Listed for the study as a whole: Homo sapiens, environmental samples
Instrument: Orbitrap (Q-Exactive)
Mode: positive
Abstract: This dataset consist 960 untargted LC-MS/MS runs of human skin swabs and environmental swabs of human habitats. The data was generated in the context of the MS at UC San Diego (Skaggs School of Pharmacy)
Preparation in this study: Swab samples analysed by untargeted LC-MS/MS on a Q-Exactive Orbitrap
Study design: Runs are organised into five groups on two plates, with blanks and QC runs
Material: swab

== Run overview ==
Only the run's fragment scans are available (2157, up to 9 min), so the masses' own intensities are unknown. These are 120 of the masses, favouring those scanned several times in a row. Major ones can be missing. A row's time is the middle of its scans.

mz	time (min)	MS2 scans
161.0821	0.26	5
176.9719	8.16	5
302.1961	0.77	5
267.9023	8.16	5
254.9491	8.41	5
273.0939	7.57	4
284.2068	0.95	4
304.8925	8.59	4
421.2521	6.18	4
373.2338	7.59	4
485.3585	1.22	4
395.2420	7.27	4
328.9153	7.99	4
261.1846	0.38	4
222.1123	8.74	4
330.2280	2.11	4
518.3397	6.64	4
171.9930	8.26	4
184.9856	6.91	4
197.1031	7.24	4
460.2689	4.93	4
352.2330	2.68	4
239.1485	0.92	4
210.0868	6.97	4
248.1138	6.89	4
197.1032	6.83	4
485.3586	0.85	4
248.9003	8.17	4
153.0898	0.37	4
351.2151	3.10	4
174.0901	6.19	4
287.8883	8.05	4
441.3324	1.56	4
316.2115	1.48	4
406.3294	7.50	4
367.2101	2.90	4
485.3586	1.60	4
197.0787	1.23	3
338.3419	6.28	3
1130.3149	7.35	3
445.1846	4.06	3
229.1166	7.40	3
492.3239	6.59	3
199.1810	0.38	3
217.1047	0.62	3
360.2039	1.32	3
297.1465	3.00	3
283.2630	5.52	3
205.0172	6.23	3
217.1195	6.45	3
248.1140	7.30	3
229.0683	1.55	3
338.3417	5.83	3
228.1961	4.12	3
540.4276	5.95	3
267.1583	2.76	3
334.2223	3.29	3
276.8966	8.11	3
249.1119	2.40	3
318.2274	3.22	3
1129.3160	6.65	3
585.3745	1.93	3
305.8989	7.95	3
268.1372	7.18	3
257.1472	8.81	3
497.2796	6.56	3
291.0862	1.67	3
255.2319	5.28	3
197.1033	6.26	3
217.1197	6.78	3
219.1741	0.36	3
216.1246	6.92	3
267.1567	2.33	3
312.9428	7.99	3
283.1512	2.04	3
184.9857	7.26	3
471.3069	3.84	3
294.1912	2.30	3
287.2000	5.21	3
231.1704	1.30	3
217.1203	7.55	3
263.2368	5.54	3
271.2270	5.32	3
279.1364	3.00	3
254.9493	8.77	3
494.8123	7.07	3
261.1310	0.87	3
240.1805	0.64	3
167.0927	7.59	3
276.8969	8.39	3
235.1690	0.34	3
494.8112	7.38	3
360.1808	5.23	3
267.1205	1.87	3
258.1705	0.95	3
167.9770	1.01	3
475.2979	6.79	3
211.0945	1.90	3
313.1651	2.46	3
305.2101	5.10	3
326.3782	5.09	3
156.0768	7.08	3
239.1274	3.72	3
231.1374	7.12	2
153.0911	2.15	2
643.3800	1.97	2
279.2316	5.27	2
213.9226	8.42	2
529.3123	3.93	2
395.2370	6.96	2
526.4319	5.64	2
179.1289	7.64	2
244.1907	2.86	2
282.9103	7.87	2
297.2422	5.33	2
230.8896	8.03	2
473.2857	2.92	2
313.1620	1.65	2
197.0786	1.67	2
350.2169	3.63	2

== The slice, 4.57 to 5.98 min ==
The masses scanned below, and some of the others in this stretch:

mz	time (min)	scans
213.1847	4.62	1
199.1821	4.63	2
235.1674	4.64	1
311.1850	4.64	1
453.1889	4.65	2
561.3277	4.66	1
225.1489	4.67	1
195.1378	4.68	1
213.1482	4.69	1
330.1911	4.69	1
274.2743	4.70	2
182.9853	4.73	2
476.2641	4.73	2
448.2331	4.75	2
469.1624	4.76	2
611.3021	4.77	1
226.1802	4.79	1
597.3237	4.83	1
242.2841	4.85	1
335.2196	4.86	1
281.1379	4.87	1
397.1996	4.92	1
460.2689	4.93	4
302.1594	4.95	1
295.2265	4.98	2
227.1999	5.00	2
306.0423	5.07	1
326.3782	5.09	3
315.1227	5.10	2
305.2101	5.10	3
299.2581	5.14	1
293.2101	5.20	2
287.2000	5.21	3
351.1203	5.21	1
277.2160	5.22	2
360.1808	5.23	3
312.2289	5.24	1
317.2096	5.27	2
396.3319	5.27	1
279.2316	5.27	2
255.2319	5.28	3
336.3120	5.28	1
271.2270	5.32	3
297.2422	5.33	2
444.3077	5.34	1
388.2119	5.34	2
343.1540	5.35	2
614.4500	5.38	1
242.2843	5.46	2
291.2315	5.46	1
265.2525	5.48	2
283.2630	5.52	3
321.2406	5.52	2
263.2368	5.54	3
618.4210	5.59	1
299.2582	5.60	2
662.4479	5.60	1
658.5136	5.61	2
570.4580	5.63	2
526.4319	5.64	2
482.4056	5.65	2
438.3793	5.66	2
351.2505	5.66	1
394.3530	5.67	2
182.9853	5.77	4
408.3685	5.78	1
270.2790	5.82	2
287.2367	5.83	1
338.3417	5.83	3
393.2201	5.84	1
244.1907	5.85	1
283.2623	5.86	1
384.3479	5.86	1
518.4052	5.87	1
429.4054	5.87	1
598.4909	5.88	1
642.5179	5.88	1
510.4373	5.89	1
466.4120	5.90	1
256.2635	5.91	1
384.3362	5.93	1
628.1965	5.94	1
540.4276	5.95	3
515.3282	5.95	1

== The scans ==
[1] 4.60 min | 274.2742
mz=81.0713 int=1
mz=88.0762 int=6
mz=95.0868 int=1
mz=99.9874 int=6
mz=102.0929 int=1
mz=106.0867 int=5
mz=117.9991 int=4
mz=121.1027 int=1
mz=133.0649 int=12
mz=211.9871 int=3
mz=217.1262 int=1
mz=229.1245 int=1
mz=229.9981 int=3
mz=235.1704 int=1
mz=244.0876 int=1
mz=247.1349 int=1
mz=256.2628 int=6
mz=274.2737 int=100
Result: Composition C16H36NO2+; not identified further.

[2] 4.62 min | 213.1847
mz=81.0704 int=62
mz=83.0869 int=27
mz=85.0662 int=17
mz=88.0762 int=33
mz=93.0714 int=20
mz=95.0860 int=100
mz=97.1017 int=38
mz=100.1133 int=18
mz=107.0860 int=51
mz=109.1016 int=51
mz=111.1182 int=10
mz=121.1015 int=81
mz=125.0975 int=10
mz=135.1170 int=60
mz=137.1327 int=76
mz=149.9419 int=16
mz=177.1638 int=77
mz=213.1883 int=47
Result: C13H25O2+; most likely C13H24O2 as [M+H]+. No structure assigned.
Fragment ions:
- 177.1638 C13H21+ loss of 2 H2O
- 137.1327 C10H17+ loss of C3H8O2
- 135.1170 C10H15+
- 109.1016 C8H13+
- 107.0860 C8H11+
- 97.1017 C7H13+
- 95.0860 C7H11+
- 81.0704 C6H9+

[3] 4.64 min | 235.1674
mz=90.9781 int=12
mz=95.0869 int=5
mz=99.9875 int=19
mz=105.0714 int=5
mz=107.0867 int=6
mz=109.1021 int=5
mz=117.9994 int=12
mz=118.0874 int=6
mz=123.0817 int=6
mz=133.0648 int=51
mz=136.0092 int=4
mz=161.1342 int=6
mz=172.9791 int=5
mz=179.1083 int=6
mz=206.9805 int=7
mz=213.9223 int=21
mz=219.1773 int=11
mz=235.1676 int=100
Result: Comes out with scan 2, and the two masses fit one molecule, C13H24O2, as [M+H]+ there and [M+Na]+ here. So this ion is probably C13H24NaO2+.

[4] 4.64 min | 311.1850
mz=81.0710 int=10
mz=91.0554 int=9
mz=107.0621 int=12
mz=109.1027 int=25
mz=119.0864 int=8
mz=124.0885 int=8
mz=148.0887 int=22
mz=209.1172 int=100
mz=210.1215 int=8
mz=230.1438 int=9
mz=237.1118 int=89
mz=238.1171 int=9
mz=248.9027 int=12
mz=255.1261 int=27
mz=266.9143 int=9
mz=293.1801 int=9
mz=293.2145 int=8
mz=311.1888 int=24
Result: Tentative composition C17H27O5+.
Fragment ions:
- 311.1888 C17H27O5+ precursor
- 237.1118 C13H17O4+ loss of C4H10O
- 209.1172 C12H17O3+
- 148.0887 C10H12O+•
- 119.0864 C9H11+
- 91.0554 C7H7+
- 81.0710 C6H9+

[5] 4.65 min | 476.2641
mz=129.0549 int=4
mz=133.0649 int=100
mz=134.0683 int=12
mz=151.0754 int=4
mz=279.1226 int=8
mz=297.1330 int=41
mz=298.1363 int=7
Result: Tentative composition C26H38NO7+.
Fragment ions:
- 297.1330 C15H21O6+
- 279.1226 C15H19O5+
- 151.0754 C9H11O2+
- 133.0649 C9H9O+
- 129.0549 C6H9O3+

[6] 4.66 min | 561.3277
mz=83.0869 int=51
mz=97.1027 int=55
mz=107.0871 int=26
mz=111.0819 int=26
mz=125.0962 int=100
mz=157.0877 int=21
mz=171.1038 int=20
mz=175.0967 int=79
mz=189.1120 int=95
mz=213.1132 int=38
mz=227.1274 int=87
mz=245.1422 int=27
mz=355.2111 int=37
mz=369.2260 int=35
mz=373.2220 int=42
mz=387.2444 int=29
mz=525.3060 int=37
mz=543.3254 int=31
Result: Tentative composition C28H49O11+.
Fragment ions:
- 525.3060 C28H45O9+ loss of 2 H2O
- 373.2220 C19H33O7+
- 227.1274 C12H19O4+
- 213.1132 C11H17O4+
- 189.1120 C9H17O4+
- 175.0967 C8H15O4+
- 125.0962 C8H13O+

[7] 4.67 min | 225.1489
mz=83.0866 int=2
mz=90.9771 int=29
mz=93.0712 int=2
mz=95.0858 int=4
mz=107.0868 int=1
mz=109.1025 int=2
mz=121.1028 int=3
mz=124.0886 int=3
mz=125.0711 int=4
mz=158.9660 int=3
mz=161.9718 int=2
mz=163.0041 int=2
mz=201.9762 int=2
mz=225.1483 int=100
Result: Tentative composition C13H21O3+. This scan alone may not settle the call.

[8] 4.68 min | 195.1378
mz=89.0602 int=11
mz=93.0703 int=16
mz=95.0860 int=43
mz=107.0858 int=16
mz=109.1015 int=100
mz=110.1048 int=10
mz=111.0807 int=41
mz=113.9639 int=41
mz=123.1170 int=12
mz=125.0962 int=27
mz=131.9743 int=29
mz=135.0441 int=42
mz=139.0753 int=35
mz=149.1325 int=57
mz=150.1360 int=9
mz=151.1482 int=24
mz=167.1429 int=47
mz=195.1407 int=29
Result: C12H19O2+; most likely C12H18O2 as [M+H]+. No structure assigned.
Fragment ions:
- 195.1407 C12H19O2+ precursor
- 167.1429 C11H19O+ loss of CO
- 151.1482 C11H19+ loss of CO2
- 149.1325 C11H17+ loss of CH2O2
- 139.0753 C8H11O2+ loss of C4H8
- 125.0962 C8H13O+ loss of C4H6O
- 123.1170 C9H15+ loss of C3H4O2
- 111.0807 C7H11O+ loss of C5H8O
- 109.1015 C8H13+ loss of C4H6O2
- 107.0858 C8H11+ loss of C4H8O2
- 95.0860 C7H11+
- 93.0703 C7H9+

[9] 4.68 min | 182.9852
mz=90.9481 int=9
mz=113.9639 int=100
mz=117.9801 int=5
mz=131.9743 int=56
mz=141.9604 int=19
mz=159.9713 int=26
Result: Reads as inorganic or metal-containing ion.

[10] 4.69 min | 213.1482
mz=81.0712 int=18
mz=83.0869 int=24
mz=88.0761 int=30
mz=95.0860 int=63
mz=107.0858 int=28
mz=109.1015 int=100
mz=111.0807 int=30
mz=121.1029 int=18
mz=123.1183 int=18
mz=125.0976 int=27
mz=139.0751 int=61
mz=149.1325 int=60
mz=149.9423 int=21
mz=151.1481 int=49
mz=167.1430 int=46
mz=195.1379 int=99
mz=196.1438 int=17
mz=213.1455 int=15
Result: C12H21O3+; most likely C12H20O3 as [M+H]+. No structure assigned.
Fragment ions:
- 195.1379 C12H19O2+ loss of H2O
- 167.1430 C11H19O+ loss of CH2O2
- 151.1481 C11H19+ loss of CH2O3
- 149.1325 C11H17+ loss of CH2O2 + H2O
- 139.0751 C8H11O2+ loss of C4H10O
- 111.0807 C7H11O+
- 109.1015 C8H13+
- 107.0858 C8H11+
- 95.0860 C7H11+

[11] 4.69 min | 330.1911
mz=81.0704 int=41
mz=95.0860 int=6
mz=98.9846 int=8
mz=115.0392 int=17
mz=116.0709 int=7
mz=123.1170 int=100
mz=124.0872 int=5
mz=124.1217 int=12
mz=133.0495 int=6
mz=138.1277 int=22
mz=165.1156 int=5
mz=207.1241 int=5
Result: C16H28NO6+; most likely C16H27NO6 as [M+H]+. No structure assigned.
Fragment ions:
- 207.1241 C9H19O5+
- 138.1277 C9H16N+
- 133.0495 C5H9O4+
- 123.1170 C9H15+
- 116.0709 C5H10NO2+
- 115.0392 C5H7O3+
- 95.0860 C7H11+
- 81.0704 C6H9+

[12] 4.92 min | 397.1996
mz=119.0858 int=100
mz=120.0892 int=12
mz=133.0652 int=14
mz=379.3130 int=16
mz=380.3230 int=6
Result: Composition C24H29O5+; not identified further.
Possible structures for C24H30O6 [M+H-H2O]+ (probability):
- Dimethyldibenzylidene sorbitol, Cc1ccc(C2OC3COC(c4ccc(C)c(C)c4)OC3C(C(O)CO)O2)cc1C, p=0.21
- Cc1ccc(C)c(C2OC3COC(c4cc(C)ccc4C)OC3C(C(O)CO)O2)c1, p=0.07
- none of these, p=0.72
Fragment ions:
- 133.0652 C9H9O+
- 119.0858 C9H11+

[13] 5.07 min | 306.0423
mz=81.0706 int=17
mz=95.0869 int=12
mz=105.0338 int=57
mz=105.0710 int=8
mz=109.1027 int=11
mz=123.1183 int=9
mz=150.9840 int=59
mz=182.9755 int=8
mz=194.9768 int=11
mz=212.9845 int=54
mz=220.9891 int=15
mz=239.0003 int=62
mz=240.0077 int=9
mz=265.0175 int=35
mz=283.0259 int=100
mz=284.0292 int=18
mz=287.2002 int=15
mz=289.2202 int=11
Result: Reads as iron adduct ion (FeC13H16NO4+).

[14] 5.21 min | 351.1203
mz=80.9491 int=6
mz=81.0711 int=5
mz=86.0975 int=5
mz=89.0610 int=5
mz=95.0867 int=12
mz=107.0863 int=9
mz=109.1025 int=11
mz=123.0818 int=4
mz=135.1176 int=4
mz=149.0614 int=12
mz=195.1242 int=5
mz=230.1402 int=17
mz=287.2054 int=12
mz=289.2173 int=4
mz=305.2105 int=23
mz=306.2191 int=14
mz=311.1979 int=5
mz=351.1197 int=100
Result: Low-mass fragments fit 135.1176 C10H15+.

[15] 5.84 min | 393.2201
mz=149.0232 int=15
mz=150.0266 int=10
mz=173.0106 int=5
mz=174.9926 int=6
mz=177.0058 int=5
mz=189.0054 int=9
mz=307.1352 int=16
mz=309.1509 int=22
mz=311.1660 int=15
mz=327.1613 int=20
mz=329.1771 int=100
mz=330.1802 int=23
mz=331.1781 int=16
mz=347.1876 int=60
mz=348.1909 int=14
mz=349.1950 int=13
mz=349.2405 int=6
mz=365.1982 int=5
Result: Reads as calcium adduct ion (CaC15H37N4O3S+).

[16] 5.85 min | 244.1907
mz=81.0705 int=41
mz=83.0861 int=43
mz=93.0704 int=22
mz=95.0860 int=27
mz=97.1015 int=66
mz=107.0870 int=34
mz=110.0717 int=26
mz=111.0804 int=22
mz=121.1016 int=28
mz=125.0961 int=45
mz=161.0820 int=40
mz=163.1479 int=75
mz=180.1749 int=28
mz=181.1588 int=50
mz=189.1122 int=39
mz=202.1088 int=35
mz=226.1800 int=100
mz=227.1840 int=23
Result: C13H26NO3+; most likely C13H25NO3 as [M+H]+. No structure assigned.
Possible structures for C13H25NO3 [M+H]+ (probability):
- 13-amino-13-oxotridecanoic acid, NC(=O)CCCCCCCCCCCC(=O)O (in silico), p=0.14
- none of these, p=0.86
Fragment ions:
- 226.1800 C13H24NO2+ loss of H2O
- 181.1588 C12H21O+ loss of CH5NO2
- 180.1749 C12H22N+ loss of CH2O2 + H2O
- 163.1479 C12H19+
- 125.0961 C8H13O+
- 121.1016 C9H13+
- 111.0804 C7H11O+
- 97.1015 C7H13+
- 95.0860 C7H11+
- 93.0704 C7H9+
- 83.0861 C6H11+
- 81.0705 C6H9+

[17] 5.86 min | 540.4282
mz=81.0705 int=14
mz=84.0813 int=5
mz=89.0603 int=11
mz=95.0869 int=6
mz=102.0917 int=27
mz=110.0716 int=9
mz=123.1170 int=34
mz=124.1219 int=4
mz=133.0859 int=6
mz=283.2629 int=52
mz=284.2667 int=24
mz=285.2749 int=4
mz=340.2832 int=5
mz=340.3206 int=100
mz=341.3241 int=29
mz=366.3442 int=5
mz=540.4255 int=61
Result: C31H58NO6+; most likely C31H57NO6 as [M+H]+. No structure assigned.

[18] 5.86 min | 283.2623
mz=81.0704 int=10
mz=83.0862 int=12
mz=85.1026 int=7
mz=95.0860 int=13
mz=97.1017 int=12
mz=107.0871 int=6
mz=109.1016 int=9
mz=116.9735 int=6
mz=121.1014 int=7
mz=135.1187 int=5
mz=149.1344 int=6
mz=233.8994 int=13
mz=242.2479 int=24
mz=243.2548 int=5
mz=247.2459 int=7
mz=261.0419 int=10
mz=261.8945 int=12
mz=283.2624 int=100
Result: Composition C18H35O2+; not identified further. This scan alone may not settle the call.

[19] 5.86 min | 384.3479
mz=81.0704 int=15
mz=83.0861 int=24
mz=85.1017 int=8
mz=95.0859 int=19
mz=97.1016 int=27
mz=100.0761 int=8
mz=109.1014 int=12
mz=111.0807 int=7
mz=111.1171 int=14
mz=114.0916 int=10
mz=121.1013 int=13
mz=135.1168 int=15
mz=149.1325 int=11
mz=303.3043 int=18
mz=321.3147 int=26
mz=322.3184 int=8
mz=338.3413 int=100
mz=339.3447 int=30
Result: Composition C23H46NO3+; not identified further.

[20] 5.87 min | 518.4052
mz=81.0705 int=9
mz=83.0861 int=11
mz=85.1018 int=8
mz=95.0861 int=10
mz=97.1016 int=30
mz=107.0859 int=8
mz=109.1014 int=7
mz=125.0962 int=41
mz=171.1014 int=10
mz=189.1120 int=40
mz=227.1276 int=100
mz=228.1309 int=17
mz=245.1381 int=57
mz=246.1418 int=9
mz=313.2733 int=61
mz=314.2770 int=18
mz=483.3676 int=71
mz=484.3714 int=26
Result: Tentative composition C28H56NO7+.
Fragment ions:
- 245.1381 C12H21O5+
- 227.1276 C12H19O4+
- 189.1120 C9H17O4+
- 171.1014 C9H15O3+
- 125.0962 C8H13O+
- 109.1014 C8H13+
- 107.0859 C8H11+
- 97.1016 C7H13+
- 95.0861 C7H11+
- 85.1018 C6H13+
- 83.0861 C6H11+
- 81.0705 C6H9+

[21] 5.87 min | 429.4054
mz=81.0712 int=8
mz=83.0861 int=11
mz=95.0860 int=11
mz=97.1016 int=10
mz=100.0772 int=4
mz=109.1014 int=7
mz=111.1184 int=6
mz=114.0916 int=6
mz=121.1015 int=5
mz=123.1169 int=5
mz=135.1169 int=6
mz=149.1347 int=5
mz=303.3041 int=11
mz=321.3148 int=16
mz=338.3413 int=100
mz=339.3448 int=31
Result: Low-mass fragments fit 135.1169 C10H15+, 123.1169 C9H15+, 121.1015 C9H13+, 114.0916 C6H12NO+, 109.1014 C8H13+, 97.1016 C7H13+, 95.0860 C7H11+, 83.0861 C6H11+.

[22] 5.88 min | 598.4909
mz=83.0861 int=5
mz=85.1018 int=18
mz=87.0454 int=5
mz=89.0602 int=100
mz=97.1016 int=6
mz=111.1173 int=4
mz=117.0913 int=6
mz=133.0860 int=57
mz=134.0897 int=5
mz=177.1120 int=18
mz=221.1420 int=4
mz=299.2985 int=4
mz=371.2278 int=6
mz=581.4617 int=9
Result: [M+NH4]+ of C31H64O9; a weak lead is CCCCCCCCCCCCCCCOCCOCCOCCOCCOCCOCCOCCOCCO or something close to it.
Fragment ions:
- 371.2278 C16H35O9+
- 117.0913 C6H13O2+
- 111.1173 C8H15+
- 97.1016 C7H13+
- 85.1018 C6H13+
- 83.0861 C6H11+

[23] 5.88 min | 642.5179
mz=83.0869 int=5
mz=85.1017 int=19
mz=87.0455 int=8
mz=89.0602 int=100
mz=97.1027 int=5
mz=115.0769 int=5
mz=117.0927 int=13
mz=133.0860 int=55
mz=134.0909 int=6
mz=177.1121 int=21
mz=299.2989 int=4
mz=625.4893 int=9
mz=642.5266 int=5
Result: [M+NH4]+ of C33H68O10; a weak lead is CCCCCCCCCCCCCCCOCCOCCOCCOCCOCCOCCOCCOCCOCCO or something close to it. Class: Organooxygen compounds.
Fragment ions:
- 625.4893 C33H69O10+ loss of NH3
- 177.1121 C8H17O4+
- 133.0860 C6H13O3+
- 89.0602 C4H9O2+
- 85.1017 C6H13+

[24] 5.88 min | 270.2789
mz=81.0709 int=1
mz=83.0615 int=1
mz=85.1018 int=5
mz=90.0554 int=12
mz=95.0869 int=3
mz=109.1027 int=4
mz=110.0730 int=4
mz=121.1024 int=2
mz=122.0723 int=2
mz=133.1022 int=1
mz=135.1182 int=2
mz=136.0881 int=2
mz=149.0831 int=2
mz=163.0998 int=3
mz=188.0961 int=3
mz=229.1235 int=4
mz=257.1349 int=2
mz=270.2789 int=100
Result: Composition C17H36NO+; not identified further. This scan alone may not settle the call.

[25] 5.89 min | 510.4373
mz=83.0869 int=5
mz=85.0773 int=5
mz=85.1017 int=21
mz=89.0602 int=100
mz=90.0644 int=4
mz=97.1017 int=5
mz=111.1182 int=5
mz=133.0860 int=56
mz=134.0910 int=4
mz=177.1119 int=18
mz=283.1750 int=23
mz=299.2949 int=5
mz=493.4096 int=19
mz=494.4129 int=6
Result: [M+NH4]+ of C27H56O7; a weak lead is CCCCCCCCCCCCCCCOCCOCCOCCOCCOCCOCCO or something close to it.
Fragment ions:
- 493.4096 C27H57O7+ loss of NH3
- 283.1750 C12H27O7+
- 97.1017 C7H13+
- 85.1017 C6H13+

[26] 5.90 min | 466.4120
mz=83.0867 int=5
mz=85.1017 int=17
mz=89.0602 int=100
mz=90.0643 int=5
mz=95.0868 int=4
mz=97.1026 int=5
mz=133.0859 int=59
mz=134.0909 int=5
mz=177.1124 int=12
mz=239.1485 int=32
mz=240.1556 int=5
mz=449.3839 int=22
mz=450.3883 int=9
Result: [M+NH4]+ of C25H52O6; a weak lead is CCCCCCCCCCCCCCCOCCOCCOCCOCCOCCO or something close to it. Class: Organooxygen compounds.
Fragment ions:
- 449.3839 C25H53O6+ loss of NH3
- 239.1485 C10H23O6+
- 85.1017 C6H13+
- 83.0867 C6H11+

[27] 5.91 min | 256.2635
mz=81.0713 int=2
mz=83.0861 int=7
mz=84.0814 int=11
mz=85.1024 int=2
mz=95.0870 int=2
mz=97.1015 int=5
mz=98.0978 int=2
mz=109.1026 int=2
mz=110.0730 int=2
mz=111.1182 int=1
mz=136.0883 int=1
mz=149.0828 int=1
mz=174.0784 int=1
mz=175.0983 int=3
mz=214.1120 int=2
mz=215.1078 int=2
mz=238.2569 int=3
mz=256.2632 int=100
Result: Composition C16H34NO+; not identified further. This scan alone may not settle the call.
Fragment ions:
- 256.2632 C16H34NO+ precursor
- 97.1015 C7H13+
- 85.1024 C6H13+
- 84.0814 C5H10N+
- 83.0861 C6H11+

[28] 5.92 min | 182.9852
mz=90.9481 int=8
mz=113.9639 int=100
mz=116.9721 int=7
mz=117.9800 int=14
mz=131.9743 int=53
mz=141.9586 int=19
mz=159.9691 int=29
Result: Reads as inorganic or metal-containing ion.

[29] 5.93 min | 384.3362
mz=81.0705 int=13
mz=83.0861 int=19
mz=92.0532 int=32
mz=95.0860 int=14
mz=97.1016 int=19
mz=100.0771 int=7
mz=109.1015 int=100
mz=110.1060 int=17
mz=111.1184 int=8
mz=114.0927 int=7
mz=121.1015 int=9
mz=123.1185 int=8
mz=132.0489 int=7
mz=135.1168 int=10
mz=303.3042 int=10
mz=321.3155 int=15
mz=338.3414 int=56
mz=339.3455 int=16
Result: Low-mass fragments fit 135.1168 C10H15+, 121.1015 C9H13+, 109.1015 C8H13+, 97.1016 C7H13+, 95.0860 C7H11+, 83.0861 C6H11+, 81.0705 C6H9+.

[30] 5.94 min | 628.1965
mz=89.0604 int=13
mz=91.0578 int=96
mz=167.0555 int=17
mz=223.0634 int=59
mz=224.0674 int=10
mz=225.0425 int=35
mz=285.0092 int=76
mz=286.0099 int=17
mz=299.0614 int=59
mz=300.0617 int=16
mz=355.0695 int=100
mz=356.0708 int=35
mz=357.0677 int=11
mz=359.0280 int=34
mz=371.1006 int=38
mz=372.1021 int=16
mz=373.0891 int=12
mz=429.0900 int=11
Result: Reads as siloxane background ion.

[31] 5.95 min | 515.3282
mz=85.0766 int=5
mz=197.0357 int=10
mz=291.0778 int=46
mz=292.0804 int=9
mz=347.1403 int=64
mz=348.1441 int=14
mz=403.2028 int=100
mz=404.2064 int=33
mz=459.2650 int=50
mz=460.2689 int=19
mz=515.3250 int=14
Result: C31H48O4P+; most likely C31H47O4P as [M+H]+. No structure assigned.

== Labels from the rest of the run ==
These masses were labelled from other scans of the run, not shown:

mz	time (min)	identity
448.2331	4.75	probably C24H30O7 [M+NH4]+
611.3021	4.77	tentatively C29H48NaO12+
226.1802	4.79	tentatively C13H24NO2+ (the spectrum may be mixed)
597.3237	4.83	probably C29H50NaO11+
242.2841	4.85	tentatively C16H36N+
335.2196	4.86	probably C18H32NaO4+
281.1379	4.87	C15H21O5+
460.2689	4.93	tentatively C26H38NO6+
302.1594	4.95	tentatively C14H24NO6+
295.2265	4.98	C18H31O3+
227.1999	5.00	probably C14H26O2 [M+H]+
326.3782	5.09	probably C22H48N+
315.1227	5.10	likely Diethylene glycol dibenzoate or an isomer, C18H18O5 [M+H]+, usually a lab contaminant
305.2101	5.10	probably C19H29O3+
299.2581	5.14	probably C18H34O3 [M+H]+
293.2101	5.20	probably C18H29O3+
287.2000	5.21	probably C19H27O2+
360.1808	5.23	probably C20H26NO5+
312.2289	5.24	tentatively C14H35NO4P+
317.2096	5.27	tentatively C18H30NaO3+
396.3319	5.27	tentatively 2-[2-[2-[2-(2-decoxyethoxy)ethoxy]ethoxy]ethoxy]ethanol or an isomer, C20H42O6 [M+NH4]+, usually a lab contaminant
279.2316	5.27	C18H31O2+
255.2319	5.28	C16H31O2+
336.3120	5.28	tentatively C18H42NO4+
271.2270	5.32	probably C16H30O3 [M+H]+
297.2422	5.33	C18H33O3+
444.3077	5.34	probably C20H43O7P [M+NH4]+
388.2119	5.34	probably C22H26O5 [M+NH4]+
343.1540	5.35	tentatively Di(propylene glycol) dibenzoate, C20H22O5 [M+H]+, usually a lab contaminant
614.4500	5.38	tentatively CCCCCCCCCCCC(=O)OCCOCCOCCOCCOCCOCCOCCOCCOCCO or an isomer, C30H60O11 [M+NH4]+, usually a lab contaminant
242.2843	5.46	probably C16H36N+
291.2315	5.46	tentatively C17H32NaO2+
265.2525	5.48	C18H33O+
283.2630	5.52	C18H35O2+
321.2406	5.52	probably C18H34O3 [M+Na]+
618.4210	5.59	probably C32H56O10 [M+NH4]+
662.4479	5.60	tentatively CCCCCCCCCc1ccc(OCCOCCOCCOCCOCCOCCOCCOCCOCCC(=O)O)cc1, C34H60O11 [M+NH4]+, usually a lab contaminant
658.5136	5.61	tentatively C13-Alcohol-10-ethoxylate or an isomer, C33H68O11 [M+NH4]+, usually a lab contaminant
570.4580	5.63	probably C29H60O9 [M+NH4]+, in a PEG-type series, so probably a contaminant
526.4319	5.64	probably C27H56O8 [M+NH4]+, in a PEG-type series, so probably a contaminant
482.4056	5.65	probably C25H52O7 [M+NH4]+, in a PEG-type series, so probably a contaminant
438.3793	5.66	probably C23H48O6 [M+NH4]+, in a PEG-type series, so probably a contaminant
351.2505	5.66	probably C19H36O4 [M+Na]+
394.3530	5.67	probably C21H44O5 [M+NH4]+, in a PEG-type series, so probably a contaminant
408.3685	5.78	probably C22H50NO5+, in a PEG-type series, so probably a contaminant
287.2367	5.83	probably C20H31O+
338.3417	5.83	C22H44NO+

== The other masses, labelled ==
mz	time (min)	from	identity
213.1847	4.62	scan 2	probably C13H24O2 [M+H]+
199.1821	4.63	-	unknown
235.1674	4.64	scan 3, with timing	probably [M+Na]+ of the molecule that gives 213.1847 (C13H24O2)
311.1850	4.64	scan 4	tentatively C17H27O5+
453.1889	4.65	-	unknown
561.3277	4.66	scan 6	tentatively C28H49O11+
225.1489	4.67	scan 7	tentatively C13H21O3+
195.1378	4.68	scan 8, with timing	probably [M+H-H2O]+ of the molecule that gives 213.1482 (C12H20O3)
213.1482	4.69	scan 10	probably C12H20O3 [M+H]+
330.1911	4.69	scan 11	probably C16H27NO6 [M+H]+
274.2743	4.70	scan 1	probably C16H36NO2+
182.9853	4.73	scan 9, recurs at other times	probably an inorganic or metal-containing ion (perhaps background, or a peak's tail)
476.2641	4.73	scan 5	tentatively C26H38NO7+
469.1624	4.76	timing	probably [M+K]+ of the molecule that gives 448.2331 (C24H30O7)
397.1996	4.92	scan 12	C24H29O5+
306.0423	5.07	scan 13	probably an iron adduct ion
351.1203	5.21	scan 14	unknown
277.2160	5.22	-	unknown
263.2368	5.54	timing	probably [M+H-2H2O]+ of the molecule that gives 321.2406 (C18H34O3)
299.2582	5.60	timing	probably [M+H]+ of the molecule that gives 321.2406 (C18H34O3)
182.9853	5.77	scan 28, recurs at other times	probably an inorganic or metal-containing ion (perhaps background, or a peak's tail)
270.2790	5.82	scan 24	probably C17H36NO+
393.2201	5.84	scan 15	probably a calcium adduct ion
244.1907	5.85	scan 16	probably C13H25NO3 [M+H]+
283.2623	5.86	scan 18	probably C18H35O2+
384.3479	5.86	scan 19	probably C23H46NO3+
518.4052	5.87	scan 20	tentatively C28H56NO7+
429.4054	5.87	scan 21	unknown
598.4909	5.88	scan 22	tentatively CCCCCCCCCCCCCCCOCCOCCOCCOCCOCCOCCOCCOCCO or an isomer, C31H64O9 [M+NH4]+, usually a lab contaminant
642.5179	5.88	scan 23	tentatively CCCCCCCCCCCCCCCOCCOCCOCCOCCOCCOCCOCCOCCOCCO or an isomer, C33H68O10 [M+NH4]+, usually a lab contaminant
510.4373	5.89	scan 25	tentatively CCCCCCCCCCCCCCCOCCOCCOCCOCCOCCOCCO or an isomer, C27H56O7 [M+NH4]+, usually a lab contaminant
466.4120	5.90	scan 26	tentatively CCCCCCCCCCCCCCCOCCOCCOCCOCCOCCO or an isomer, C25H52O6 [M+NH4]+, usually a lab contaminant
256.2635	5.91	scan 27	probably C16H34NO+
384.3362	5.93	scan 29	unknown
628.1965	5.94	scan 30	probably a siloxane background ion
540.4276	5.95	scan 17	probably C31H57NO6 [M+H]+
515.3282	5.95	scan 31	probably C31H47O4P [M+H]+

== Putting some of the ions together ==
- At 4.62 min, 2 masses probably come from one molecule, C13H24O2: 213.1847 [M+H]+ and 235.1674 [M+Na]+.
- At 4.69 min, 2 masses probably come from one molecule, C12H20O3: 213.1482 [M+H]+ and 195.1378 [M+H-H2O]+.
- At 4.75 min, 2 masses probably come from one molecule, C24H30O7: 448.2331 [M+NH4]+ and 469.1624 [M+K]+.
- At 5.52 min, 3 masses probably come from one molecule, C18H34O3: 321.2406 [M+Na]+, 299.2582 [M+H]+ and 263.2368 [M+H-2H2O]+.